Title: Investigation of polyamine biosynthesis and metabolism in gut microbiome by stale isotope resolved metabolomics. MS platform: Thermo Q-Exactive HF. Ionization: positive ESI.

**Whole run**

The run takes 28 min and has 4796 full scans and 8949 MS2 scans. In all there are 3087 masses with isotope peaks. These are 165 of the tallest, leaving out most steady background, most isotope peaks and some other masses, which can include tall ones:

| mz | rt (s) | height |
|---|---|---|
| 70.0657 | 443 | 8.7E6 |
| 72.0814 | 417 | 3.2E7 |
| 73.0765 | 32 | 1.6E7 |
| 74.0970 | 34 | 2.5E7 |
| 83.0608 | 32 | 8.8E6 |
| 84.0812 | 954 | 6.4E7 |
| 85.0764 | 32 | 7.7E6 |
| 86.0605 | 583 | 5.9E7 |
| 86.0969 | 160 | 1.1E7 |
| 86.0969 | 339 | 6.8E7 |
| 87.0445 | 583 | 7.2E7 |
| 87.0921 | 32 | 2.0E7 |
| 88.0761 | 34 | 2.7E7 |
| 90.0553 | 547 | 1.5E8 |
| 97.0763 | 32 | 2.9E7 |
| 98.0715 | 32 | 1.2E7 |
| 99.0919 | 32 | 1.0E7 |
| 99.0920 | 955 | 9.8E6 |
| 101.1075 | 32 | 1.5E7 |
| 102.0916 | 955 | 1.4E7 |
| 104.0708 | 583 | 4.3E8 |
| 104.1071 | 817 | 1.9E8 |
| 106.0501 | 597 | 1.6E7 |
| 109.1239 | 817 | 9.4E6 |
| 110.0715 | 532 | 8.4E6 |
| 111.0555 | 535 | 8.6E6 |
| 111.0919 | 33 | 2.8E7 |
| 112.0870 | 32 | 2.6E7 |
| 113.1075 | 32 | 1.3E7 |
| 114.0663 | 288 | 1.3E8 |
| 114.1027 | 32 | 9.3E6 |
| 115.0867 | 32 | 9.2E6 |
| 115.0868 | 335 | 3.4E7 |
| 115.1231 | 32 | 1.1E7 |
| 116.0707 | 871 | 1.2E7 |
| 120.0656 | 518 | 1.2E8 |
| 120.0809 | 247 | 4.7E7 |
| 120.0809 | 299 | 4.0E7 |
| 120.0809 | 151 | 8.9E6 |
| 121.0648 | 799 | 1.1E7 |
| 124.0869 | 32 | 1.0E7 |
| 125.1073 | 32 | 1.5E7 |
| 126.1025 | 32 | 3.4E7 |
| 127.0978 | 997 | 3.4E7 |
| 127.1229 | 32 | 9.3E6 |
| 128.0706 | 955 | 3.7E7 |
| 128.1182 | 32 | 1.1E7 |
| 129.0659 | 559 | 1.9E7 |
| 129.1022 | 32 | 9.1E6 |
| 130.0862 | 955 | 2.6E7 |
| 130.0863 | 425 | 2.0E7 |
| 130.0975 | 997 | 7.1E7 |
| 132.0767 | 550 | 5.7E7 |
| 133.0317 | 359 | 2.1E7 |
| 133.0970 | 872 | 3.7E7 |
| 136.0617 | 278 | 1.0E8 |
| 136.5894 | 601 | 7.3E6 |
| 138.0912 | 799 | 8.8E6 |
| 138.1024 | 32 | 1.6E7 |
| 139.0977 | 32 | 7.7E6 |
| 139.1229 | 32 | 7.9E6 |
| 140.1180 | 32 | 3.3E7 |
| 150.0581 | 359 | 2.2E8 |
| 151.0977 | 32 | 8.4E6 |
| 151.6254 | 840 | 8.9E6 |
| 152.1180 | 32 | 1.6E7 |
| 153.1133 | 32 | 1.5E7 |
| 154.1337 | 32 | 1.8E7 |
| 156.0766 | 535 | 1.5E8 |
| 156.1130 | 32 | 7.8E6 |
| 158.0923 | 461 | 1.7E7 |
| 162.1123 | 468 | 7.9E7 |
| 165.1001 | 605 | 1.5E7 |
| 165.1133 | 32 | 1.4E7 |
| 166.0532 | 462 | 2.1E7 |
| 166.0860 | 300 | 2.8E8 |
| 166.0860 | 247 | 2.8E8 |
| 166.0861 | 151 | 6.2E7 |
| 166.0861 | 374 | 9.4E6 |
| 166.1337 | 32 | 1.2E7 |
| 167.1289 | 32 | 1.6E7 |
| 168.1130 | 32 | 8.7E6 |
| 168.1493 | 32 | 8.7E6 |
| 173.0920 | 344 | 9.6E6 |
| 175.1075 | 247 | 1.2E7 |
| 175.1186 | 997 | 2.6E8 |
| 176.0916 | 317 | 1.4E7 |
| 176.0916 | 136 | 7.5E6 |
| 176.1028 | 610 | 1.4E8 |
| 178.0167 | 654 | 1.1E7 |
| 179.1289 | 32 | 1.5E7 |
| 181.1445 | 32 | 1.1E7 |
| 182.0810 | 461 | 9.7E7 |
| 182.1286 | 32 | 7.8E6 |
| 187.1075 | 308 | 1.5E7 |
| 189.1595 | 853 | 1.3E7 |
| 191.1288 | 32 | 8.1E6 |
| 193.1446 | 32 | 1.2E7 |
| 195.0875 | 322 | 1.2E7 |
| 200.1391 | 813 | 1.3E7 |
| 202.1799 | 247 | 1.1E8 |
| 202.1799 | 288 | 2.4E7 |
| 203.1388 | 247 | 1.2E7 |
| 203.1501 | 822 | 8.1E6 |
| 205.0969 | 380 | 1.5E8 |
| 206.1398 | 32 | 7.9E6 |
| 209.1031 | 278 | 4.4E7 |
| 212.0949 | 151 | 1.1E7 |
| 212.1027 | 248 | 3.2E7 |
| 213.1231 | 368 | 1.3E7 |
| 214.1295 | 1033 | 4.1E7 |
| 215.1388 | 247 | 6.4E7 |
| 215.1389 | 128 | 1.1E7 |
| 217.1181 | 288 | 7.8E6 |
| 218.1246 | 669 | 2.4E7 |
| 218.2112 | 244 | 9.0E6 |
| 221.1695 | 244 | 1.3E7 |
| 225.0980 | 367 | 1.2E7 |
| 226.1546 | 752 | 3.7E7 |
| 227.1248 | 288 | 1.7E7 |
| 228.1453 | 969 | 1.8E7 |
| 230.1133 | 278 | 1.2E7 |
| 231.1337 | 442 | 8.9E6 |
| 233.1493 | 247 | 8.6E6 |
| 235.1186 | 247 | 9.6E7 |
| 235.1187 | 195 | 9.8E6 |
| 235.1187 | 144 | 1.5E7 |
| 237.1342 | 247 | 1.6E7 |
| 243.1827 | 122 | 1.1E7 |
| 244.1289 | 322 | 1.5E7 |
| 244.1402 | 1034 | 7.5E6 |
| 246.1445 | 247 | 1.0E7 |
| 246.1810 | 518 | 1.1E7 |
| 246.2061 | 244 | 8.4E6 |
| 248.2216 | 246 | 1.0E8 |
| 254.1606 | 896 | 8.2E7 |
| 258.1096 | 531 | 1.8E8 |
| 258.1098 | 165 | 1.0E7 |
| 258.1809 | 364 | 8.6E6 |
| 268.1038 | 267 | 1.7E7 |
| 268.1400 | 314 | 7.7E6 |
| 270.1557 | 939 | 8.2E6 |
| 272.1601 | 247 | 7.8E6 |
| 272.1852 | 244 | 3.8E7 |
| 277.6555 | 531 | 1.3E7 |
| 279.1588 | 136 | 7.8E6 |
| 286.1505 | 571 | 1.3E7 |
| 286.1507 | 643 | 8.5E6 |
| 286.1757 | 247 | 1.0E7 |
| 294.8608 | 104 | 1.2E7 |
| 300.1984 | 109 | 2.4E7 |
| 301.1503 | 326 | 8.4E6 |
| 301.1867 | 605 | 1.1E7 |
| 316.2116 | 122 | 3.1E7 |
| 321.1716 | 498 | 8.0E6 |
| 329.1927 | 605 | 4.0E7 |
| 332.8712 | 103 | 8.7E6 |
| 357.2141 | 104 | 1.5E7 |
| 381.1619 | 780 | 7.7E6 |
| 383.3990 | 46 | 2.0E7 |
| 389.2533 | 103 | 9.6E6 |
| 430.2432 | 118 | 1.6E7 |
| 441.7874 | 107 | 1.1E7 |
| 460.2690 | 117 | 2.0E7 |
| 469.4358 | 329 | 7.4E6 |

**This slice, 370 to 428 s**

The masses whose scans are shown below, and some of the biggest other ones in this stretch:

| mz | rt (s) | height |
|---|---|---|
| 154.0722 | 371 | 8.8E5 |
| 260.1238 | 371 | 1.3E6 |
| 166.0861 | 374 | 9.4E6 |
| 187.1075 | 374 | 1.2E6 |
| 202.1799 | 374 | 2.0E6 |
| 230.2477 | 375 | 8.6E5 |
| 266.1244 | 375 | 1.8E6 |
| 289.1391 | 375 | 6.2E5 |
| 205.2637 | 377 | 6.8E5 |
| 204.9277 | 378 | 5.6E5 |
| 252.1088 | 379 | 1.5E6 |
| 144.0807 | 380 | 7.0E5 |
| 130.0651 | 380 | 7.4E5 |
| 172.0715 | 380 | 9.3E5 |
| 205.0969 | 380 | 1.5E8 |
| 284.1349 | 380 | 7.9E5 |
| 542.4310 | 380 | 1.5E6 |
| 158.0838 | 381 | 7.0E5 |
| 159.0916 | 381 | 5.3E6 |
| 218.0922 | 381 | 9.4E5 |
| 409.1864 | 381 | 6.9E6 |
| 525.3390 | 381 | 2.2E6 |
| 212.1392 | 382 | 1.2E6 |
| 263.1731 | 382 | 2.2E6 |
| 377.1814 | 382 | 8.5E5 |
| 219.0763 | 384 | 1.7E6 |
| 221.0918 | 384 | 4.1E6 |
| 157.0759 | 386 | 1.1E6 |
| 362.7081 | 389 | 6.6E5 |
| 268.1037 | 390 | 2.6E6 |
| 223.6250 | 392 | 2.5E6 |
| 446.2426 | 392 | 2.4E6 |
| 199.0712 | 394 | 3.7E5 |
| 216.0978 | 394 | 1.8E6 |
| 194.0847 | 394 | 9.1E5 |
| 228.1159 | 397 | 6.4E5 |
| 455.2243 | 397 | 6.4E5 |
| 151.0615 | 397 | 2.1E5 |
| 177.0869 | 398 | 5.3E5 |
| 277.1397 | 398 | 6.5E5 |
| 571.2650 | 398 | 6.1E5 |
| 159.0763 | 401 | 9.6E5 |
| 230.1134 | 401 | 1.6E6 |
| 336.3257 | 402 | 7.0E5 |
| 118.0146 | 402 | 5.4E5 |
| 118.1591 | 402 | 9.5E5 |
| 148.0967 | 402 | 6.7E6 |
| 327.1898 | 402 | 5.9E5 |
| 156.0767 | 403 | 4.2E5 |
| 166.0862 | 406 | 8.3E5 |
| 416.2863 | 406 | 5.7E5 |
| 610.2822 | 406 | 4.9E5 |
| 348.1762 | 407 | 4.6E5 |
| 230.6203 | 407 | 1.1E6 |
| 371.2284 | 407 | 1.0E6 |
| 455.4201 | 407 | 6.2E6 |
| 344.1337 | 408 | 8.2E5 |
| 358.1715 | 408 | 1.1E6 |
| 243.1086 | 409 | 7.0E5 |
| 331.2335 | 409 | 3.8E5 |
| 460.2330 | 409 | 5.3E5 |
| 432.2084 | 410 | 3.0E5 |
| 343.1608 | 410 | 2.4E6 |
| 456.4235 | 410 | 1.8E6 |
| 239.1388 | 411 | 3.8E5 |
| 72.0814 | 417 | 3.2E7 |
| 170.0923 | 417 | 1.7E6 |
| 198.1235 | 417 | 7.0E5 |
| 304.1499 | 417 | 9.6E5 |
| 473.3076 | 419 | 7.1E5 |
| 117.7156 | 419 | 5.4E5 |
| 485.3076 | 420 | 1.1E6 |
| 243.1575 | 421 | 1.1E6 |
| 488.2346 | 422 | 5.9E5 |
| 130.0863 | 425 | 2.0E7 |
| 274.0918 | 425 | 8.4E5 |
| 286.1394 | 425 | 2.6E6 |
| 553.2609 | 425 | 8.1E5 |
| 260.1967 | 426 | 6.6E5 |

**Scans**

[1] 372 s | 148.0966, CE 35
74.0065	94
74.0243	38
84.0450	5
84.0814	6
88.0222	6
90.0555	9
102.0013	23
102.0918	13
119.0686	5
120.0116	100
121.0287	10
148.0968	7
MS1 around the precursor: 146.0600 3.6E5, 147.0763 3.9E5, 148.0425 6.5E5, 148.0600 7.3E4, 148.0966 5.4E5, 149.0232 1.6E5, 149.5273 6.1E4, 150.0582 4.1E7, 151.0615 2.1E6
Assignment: Composition C6H14NO3+; not identified further. Much of the strong signal is not assigned to this ion. The spectrum may be mixed.

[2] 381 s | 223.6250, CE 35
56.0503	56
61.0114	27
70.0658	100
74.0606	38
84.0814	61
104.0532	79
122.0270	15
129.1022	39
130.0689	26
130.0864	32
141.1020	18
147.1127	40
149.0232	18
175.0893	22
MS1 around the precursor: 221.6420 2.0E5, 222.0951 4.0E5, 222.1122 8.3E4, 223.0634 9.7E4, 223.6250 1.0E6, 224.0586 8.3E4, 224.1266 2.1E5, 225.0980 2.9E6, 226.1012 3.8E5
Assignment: Unknown.

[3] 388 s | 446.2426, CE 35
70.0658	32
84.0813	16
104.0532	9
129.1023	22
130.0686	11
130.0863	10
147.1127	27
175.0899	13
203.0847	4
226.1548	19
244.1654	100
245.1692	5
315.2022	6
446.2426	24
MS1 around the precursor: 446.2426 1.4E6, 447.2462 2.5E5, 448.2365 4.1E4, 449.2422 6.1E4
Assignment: Ion C19H36N5O5S+, likely [M+H]+ of C19H35N5O5S; structure open. Likely class: Polypeptides.
Chance of each structure for C19H35N5O5S [M+H]+:
  CSCCC(N)C(=O)NC(C)C(=O)N1CCCC1C(=O)NC(CCCCN)C(=O)O (in silico): 23%
  something else: 77%

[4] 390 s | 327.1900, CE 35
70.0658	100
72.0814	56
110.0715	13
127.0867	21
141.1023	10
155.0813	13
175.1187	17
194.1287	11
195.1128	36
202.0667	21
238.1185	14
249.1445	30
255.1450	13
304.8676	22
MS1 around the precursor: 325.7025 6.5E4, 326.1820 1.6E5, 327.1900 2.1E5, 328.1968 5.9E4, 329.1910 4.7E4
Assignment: Losses from the precursor: C6H6 to 249.1445. Low-mass fragments fit 141.1023 C7H13N2O+, 127.0867 C6H11N2O+, 110.0715 C5H8N3+, 72.0814 C4H10N+, 70.0658 C4H8N+. Often a marker: 70.0658 (proline immonium); isomers are possible.

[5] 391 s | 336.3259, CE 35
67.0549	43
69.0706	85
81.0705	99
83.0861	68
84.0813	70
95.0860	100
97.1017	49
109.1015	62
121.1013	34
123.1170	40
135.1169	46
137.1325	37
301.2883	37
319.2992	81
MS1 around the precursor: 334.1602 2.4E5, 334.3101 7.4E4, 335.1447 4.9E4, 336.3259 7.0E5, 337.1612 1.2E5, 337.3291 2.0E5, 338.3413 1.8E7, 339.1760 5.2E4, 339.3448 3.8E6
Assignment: Tentatively the lipid FA 22:2 amide (C22H41NO, [M+H]+).

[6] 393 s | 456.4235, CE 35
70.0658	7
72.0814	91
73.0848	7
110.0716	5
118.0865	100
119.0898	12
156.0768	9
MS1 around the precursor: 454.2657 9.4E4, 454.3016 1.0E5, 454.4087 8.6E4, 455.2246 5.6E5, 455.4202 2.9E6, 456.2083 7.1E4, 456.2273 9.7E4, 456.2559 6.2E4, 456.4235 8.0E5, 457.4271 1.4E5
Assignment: Low-mass fragments fit 156.0768 C6H10N3O2+, 118.0865 C5H12NO2+, 110.0716 C5H8N3+, 72.0814 C4H10N+, 70.0658 C4H8N+.

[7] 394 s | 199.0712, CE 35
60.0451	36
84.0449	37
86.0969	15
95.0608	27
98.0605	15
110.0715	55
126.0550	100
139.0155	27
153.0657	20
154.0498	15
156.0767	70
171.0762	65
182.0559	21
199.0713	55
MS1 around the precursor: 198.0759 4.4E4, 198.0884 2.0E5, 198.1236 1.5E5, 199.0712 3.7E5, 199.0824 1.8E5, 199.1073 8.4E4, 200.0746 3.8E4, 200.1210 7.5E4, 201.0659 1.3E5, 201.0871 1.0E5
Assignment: Losses from the precursor: CO to 171.0762, CH3NO to 154.0498, CH2O2 to 153.0657. Tentative composition C8H11N2O4+.

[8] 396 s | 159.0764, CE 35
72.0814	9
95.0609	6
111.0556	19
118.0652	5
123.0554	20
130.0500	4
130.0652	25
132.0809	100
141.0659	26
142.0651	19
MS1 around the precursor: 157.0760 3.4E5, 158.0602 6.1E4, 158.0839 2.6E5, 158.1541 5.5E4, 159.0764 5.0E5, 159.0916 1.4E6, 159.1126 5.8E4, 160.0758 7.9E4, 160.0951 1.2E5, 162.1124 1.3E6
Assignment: Composition C6H11N2O3+; not identified further. May be an in-source fragment. The spectrum may be mixed.

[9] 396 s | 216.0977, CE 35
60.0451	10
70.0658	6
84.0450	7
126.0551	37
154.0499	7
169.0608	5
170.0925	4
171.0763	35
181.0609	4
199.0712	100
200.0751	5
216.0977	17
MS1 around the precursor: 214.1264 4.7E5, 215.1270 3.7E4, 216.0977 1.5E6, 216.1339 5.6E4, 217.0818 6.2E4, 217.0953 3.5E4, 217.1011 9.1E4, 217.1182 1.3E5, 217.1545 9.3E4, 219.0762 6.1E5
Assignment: Assigned ions: 199.0712 C8H11N2O4+, 171.0763 C7H11N2O3+, 126.0551 C6H8NO2+, 60.0451 C2H6NO+. Composition C8H14N3O4+; not identified further. Likely class: Carboxylic acids and derivatives. May be an in-source fragment.

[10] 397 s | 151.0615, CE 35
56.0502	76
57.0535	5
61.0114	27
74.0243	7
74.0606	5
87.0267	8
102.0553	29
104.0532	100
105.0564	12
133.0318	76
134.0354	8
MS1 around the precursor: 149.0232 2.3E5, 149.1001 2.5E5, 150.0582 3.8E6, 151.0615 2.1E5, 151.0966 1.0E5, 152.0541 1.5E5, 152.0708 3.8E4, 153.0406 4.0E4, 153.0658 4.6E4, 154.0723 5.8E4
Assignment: Likely Methionine, CSCCC(N)C(=O)O (C5H11NO2S, [M+H]+). What was isolated is the M+1 isotope of that ion.

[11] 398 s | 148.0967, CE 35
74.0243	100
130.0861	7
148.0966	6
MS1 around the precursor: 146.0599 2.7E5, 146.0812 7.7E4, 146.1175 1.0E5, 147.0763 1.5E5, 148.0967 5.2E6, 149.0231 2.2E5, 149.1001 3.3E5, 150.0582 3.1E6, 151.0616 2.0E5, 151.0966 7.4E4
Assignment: Composition C6H14NO3+; not identified further. Likely class: Carboxylic acids and derivatives.

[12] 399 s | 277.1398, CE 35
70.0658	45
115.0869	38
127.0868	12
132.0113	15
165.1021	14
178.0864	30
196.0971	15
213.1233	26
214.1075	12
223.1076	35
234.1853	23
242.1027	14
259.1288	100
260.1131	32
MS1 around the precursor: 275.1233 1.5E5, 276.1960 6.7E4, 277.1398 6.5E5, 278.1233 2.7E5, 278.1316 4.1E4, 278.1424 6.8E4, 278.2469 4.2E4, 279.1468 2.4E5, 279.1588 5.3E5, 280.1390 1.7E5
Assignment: Level 4: C11H20N2O6 | [M+H]+.

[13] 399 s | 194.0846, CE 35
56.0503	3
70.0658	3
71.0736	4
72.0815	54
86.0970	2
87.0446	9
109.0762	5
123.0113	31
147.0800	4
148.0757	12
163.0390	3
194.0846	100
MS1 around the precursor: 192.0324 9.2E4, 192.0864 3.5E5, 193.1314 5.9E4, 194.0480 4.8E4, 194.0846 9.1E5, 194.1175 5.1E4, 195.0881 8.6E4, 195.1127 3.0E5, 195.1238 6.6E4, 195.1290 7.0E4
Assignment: Composition C7H16NO3S+; not identified further. This ion alone may not settle the call.

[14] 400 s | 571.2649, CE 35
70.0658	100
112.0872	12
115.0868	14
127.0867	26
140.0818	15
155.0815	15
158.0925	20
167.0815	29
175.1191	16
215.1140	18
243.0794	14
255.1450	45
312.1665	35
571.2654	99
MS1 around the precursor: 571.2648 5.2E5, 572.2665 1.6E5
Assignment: Fragment formulas: 215.1140 C8H15N4O3+, 175.1191 C6H15N4O2+, 167.0815 C8H11N2O2+, 158.0925 C6H12N3O2+, 127.0867 C6H11N2O+, 70.0658 C4H8N+. Ion C23H39N8O7S+, likely [M+H]+ of C23H38N8O7S; structure open.
Chance of each structure for C23H38N8O7S [M+H]+:
  CSCCC(NC(=O)C1CCC(=O)N1)C(=O)NCC(=O)N1CCCC1C(=O)NC(CCCNC(=N)N)C(=O)O (in silico): 11%
  something else: 89%

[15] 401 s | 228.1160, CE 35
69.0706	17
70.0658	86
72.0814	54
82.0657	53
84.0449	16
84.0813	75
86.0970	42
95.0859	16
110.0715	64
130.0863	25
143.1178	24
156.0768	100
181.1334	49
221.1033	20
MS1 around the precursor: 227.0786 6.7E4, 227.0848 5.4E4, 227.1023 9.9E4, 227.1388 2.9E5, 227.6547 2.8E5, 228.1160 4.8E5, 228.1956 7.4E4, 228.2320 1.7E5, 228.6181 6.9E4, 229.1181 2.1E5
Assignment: Low-mass fragments fit 110.0715 C5H8N3+, 84.0813 C5H10N+, 82.0657 C5H8N+, 72.0814 C4H10N+, 70.0658 C4H8N+. Often a marker: 110.0715 (histidine immonium), 84.0813 (lysine or pipecolate immonium), 70.0658 (proline immonium); isomers are possible. The spectrum may be mixed.

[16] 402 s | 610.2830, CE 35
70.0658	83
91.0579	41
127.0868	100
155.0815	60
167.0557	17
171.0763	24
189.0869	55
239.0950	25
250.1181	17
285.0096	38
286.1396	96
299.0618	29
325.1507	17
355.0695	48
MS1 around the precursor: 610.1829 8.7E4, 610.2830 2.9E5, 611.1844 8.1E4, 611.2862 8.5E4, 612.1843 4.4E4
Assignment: [M+H]+ of C26H39N7O10; a weak lead is NCC(=O)N1CCCC1C(=O)N1CC(O)CC1C(=O)NCC(=O)N1CCCC1C(=O)N1CC(O)CC1C(=O)NCC(=O)O or something close to it.
Chance of each structure for C26H39N7O10 [M+H]+:
  NCC(=O)N1CCCC1C(=O)N1CC(O)CC1C(=O)NCC(=O)N1CCCC1C(=O)N1CC(O)CC1C(=O)NCC(=O)O: 39%
  something else: 61%

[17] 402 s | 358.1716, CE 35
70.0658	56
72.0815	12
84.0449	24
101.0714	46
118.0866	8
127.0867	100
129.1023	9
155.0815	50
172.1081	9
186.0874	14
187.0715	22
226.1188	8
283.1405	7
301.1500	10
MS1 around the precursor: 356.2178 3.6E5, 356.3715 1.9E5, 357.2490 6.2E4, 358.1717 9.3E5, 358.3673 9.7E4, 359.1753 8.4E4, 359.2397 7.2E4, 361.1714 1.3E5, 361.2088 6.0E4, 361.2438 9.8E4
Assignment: Fragments: 127.0867 C6H11N2O+, 70.0658 C4H8N+. Ion C14H24N5O6+, likely [M+H]+ of C14H23N5O6; structure open.
Chance of each structure for C14H23N5O6 [M+H]+:
  NCC(=O)N1CCCC1C(=O)NC(CCC(N)=O)C(=O)NCC(=O)O (in silico): 18%
  something else: 82%

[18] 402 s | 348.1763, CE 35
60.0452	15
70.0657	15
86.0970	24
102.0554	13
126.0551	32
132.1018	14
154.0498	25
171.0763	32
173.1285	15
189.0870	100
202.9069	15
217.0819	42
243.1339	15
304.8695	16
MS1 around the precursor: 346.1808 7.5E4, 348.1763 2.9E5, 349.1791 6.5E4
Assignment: Fragment formulas: 217.0819 C8H13N2O5+, 189.0870 C7H13N2O4+, 171.0763 C7H11N2O3+, 154.0498 C7H8NO3+, 126.0551 C6H8NO2+, 86.0970 C5H12N+. Ion C14H26N3O7+, likely [M+H]+ of C14H25N3O7; structure open.
Chance of each structure for C14H25N3O7 [M+H]+:
  Ser-Glu-Leu, CC(C)CC(NC(=O)C(CCC(=O)O)NC(=O)C(N)CO)C(=O)O: 24%
  Ser-Glu-Ile, CCC(C)C(NC(=O)C(CCC(=O)O)NC(=O)C(N)CO)C(=O)O: 7%
  something else: 69%

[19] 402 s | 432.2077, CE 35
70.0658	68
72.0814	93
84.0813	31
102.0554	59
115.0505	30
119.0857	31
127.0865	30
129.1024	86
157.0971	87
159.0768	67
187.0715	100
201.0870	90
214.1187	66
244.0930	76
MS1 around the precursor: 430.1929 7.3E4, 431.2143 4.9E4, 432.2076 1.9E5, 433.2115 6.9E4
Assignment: Fragment formulas: 244.0930 C9H14N3O5+, 201.0870 C8H13N2O4+, 187.0715 C7H11N2O4+, 157.0971 C7H13N2O2+, 129.1024 C6H13N2O+, 72.0814 C4H10N+. Ion C17H30N5O8+, likely [M+H]+ of C17H29N5O8; structure open. Likely class: Polypeptides.
Chance of each structure for C17H29N5O8 [M+H]+:
  CC(NC(=O)C(CCC(=O)O)NC(=O)CNC(=O)CNC(=O)C(N)C(C)C)C(=O)O (in silico): 12%
  something else: 88%

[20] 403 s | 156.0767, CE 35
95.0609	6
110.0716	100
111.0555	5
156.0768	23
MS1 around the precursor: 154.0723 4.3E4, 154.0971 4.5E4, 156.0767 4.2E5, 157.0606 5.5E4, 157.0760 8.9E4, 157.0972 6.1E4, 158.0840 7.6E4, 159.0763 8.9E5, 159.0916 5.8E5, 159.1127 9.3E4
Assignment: Composition C6H10N3O2+; not identified further. Likely class: Carboxylic acids and derivatives.

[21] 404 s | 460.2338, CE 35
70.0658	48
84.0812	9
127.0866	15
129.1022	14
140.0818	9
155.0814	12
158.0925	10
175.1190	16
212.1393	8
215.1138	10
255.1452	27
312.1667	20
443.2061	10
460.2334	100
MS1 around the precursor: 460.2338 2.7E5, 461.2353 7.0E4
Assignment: Ion C18H34N7O5S+, likely [M+H]+ of C18H33N7O5S; structure open.
Chance of each structure for C18H33N7O5S [M+H]+:
  CSCCC(N)C(=O)NCC(=O)N1CCCC1C(=O)NC(CCCNC(=N)N)C(=O)O (in silico): 14%
  CSCCC(NC(=O)CN)C(=O)N1CCCC1C(=O)NC(CCCN=C(N)N)C(=O)O: 3%
  something else: 83%

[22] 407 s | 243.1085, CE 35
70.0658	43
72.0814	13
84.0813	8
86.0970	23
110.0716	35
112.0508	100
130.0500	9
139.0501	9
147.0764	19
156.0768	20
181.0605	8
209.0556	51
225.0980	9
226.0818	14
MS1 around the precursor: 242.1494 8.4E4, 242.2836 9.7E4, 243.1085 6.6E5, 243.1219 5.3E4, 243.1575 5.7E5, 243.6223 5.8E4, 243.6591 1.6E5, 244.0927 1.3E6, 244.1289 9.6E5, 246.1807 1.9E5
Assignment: Fragment formulas: 112.0508 C4H6N3O+, 110.0716 C5H8N3+, 86.0970 C5H12N+, 70.0658 C4H8N+. Composition C9H15N4O4+; not identified further.

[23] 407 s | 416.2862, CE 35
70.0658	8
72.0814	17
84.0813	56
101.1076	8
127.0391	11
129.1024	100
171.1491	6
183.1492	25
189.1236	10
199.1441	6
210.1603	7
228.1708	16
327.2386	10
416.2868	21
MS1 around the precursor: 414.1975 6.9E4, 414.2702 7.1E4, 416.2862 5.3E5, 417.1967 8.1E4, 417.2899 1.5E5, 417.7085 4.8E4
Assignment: Ion C19H38N5O5+, likely [M+H]+ of C19H37N5O5; structure open. Likely class: Carboxylic acids and derivatives.
Chance of each structure for C19H37N5O5 [M+H]+:
  CC(NC(=O)C(NC(=O)C(NC(=O)C(N)CCCCN)C(C)C)C(C)C)C(=O)O (in silico): 19%
  something else: 81%

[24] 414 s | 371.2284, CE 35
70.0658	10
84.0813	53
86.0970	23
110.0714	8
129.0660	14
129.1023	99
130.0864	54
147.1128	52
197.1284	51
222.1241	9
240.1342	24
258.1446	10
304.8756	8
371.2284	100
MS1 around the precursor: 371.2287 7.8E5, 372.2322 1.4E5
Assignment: Composition C17H31N4O5+; not identified further. Likely class: Polypeptides.
Chance of each structure:
  Pyroglutamylisoleucyllysine, CCC(C)C(NC(=O)C1CCC(=O)N1)C(=O)NC(CCCCN)C(=O)O as [M+H]+: 21%
  PyroGlu-Leu-Lys, CC(C)CC(NC(=O)C1CCC(=O)N1)C(=O)NC(CCCCN)C(=O)O as [M+H]+: 7%
  glutamylisoleucyllysine, CCC(C)C(NC(=O)C(N)CCC(=O)O)C(=O)NC(CCCCN)C(=O)O as [M+H-H2O]+: 4%
  glutamylleucyllysine, CC(C)CC(NC(=O)C(N)CCC(=O)O)C(=O)NC(CCCCN)C(=O)O as [M+H-H2O]+: 4%
  something else: 64%

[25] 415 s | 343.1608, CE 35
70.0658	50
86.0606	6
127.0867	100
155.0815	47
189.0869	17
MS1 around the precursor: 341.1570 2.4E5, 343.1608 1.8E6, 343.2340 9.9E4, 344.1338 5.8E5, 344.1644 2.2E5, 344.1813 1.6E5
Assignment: Peaks explained: 189.0869 C7H13N2O4+, 155.0815 C7H11N2O2+, 127.0867 C6H11N2O+, 86.0606 C4H8NO+, 70.0658 C4H8N+. Ion C14H23N4O6+, likely [M+H]+ of C14H22N4O6; structure open. Likely class: Carboxylic acids and derivatives.
Chance of each structure for C14H22N4O6 [M+H]+:
  NCC(=O)N1CCCC1C(=O)N1CC(O)CC1C(=O)NCC(=O)O (in silico): 20%
  something else: 80%

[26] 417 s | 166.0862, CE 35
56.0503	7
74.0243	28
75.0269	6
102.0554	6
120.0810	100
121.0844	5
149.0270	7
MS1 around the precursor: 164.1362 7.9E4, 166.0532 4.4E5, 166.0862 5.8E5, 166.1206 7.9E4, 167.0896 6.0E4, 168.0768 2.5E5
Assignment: Peaks explained: 120.0810 C8H10N+, 74.0243 C2H4NO2+, 56.0503 C3H6N+. Composition C9H12NO2+; not identified further. Likely class: Carboxylic acids and derivatives.

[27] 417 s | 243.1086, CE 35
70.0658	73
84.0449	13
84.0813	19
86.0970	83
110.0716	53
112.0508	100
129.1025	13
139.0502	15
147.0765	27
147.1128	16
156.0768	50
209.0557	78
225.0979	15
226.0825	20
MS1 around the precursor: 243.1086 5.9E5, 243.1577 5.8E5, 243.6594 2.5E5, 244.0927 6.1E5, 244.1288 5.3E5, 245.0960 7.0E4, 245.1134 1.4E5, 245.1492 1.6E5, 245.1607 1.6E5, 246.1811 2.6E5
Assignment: Fragment formulas: 112.0508 C4H6N3O+, 86.0970 C5H12N+, 70.0658 C4H8N+. Composition C9H15N4O4+; not identified further.

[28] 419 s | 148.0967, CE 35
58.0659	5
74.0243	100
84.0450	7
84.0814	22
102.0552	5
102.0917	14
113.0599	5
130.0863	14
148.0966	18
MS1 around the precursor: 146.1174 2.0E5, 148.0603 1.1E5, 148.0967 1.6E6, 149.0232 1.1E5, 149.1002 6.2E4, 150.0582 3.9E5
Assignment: Hydroxyisoleucine, C6H13NO3, [M+H]+, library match (level 2). SMILES CC(O)C(C)C(N)C(=O)O. Compound class: Carboxylic acids and derivatives.

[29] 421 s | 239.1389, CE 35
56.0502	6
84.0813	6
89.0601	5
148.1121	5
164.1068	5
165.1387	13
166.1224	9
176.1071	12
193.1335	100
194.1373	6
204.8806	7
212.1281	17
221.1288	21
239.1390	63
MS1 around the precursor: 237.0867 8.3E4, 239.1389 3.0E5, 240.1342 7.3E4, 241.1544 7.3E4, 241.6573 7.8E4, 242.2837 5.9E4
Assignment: Composition C12H19N2O3+; not identified further.

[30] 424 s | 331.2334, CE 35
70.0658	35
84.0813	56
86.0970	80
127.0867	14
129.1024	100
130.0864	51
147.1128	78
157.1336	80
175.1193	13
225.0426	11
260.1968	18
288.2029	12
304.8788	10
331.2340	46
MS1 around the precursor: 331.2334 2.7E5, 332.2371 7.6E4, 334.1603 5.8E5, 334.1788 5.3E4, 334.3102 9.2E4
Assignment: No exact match. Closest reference: isoleucylisoleucyllysine, CCC(C)C(N)C(=O)NC(C(=O)NC(CCCCN)C(=O)O)C(C)CC ([M+H]+ 373.2809), shifted by -42.0470 (-C3H6). Likely C15H30N4O4, observed as [M+H]+. Treat the relationship as a lead only.

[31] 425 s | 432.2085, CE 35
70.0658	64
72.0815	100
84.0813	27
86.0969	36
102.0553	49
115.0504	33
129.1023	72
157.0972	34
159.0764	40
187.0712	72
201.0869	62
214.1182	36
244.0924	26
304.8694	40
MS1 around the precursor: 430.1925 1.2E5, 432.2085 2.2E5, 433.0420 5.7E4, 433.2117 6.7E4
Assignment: Assigned product ions: 187.0712 C7H11N2O4+, 129.1023 C6H13N2O+, 72.0815 C4H10N+, 70.0658 C4H8N+. Ion C17H30N5O8+, likely [M+H]+ of C17H29N5O8; structure open.
Chance of each structure for C17H29N5O8 [M+H]+:
  CC(NC(=O)C(CCC(=O)O)NC(=O)CNC(=O)CNC(=O)C(N)C(C)C)C(=O)O (in silico): 12%
  something else: 88%

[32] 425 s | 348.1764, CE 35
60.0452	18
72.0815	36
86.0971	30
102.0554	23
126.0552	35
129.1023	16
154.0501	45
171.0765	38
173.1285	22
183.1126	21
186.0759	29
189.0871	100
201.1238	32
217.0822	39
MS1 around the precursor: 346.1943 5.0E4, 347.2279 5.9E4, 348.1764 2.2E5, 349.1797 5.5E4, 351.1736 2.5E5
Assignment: Ion C14H26N3O7+, likely [M+H]+ of C14H25N3O7; structure open.

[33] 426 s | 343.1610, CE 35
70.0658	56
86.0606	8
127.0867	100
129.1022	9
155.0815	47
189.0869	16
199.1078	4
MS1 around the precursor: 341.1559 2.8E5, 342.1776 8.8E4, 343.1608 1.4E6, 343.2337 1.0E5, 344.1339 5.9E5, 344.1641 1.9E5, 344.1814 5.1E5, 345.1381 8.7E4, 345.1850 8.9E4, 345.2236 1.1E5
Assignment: Fragment formulas: 189.0869 C7H13N2O4+, 155.0815 C7H11N2O2+, 129.1022 C6H13N2O+, 127.0867 C6H11N2O+, 86.0606 C4H8NO+, 70.0658 C4H8N+. Ion C14H23N4O6+, likely [M+H]+ of C14H22N4O6; structure open. Likely class: Carboxylic acids and derivatives.
Chance of each structure for C14H22N4O6 [M+H]+:
  NCC(=O)N1CCCC1C(=O)N1CC(O)CC1C(=O)NCC(=O)O (in silico): 20%
  something else: 80%

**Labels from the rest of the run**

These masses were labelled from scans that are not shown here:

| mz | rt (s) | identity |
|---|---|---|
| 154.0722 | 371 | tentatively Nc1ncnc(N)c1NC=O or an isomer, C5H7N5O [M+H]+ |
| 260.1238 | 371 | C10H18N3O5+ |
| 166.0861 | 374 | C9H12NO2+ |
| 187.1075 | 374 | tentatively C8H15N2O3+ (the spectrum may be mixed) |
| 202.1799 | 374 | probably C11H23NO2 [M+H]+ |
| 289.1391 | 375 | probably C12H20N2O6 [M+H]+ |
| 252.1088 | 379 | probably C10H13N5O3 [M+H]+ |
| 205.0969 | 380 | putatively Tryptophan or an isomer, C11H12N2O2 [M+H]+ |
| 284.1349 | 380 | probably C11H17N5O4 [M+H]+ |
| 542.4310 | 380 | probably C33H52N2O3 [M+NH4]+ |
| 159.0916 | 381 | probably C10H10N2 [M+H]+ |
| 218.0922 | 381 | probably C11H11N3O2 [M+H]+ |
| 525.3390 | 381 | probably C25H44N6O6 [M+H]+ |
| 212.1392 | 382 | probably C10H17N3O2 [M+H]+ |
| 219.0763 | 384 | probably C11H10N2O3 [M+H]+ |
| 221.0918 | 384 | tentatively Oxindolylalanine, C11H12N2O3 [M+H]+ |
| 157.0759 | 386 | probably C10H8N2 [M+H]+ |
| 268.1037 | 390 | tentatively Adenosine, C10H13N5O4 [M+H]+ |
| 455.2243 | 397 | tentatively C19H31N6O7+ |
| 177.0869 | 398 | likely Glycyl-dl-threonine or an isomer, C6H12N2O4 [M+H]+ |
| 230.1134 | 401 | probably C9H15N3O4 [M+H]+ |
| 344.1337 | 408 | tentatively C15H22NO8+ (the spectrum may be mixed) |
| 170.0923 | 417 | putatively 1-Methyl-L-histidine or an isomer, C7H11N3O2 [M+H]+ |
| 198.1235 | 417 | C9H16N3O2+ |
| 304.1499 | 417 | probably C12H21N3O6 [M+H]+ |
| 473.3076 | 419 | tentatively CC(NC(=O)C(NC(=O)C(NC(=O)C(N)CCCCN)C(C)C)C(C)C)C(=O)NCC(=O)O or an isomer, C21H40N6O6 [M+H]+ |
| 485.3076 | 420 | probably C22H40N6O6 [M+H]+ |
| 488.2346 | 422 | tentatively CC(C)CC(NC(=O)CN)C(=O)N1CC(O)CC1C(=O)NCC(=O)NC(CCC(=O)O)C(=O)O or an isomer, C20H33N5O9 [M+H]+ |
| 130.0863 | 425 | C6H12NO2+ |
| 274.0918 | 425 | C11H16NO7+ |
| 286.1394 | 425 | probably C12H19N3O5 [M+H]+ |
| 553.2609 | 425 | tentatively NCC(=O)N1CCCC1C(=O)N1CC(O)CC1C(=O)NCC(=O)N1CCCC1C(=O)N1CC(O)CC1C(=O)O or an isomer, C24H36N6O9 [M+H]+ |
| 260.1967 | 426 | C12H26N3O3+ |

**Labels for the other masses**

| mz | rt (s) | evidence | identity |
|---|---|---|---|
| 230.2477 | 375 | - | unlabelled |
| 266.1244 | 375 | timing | probably [M+H-H2O]+ of the molecule that gives 284.1349 (C11H17N5O4) |
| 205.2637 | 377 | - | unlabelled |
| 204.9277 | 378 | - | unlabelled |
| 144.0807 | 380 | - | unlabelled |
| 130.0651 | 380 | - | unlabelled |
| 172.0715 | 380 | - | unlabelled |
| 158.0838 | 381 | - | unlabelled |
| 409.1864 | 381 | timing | probably [2M+H]+ of the molecule that gives 205.0969 (putatively Tryptophan or an isomer) |
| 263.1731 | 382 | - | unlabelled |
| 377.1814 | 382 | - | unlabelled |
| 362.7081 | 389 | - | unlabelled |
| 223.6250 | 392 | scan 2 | unlabelled |
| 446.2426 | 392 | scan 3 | probably C19H35N5O5S [M+H]+ |
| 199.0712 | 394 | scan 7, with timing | C8H11N2O4+, probably an in-source fragment of the molecule that gives 216.0978 (C8H14N3O4+) |
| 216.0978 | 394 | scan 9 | C8H14N3O4+ |
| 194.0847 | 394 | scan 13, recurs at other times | probably C7H16NO3S+ (perhaps background, or a peak's tail) |
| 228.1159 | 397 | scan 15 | unlabelled |
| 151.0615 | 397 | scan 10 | perhaps an isotope peak of C5H12NO2S+ |
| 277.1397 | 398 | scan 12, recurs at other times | probably C11H20N2O6 [M+H]+ (perhaps background, or a peak's tail) |
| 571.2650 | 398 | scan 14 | probably C23H38N8O7S [M+H]+ |
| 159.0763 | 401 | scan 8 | probably C6H11N2O3+ (the spectrum may be mixed) |
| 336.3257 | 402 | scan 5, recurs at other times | tentatively FA 22:2 amide, C22H41NO [M+H]+, usually a lab contaminant (perhaps background, or a peak's tail) |
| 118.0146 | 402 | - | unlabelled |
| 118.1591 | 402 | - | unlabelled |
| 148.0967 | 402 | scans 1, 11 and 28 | putatively Hydroxyisoleucine, C6H13NO3 [M+H]+ |
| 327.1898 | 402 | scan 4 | unlabelled |
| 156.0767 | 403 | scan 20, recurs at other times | C6H10N3O2+ (perhaps background, or a peak's tail) |
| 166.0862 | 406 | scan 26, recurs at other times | C9H12NO2+ (perhaps background, or a peak's tail) |
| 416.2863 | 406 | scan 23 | probably C19H37N5O5 [M+H]+ |
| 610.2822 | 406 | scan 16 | tentatively NCC(=O)N1CCCC1C(=O)N1CC(O)CC1C(=O)NCC(=O)N1CCCC1C(=O)N1CC(O)CC1C(=O)NCC(=O)O or an isomer, C26H39N7O10 [M+H]+ |
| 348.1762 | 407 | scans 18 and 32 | probably C14H25N3O7 [M+H]+ |
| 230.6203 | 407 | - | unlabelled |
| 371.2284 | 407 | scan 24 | C17H31N4O5+ |
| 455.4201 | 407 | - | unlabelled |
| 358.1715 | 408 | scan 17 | probably C14H23N5O6 [M+H]+ |
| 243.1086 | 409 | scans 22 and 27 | C9H15N4O4+ |
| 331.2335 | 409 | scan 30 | probably C15H30N4O4 [M+H]+ |
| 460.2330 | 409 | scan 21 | probably C18H33N7O5S [M+H]+ |
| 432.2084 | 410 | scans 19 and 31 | probably C17H29N5O8 [M+H]+ |
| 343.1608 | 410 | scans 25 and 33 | probably C14H22N4O6 [M+H]+ |
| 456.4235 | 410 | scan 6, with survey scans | probably an isotope peak of 455.4201 |
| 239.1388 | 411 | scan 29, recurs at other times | C12H19N2O3+ (perhaps background, or a peak's tail) |
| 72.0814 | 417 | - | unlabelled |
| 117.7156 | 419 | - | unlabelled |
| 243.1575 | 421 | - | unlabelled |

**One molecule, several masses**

- At 380 s, 2 masses probably come from one molecule, putatively Tryptophan or an isomer (C11H12N2O2): 205.0969 [M+H]+ and 409.1864 [2M+H]+.
- At 380 s, 2 masses probably come from one molecule, C11H17N5O4: 284.1349 [M+H]+ and 266.1244 [M+H-H2O]+.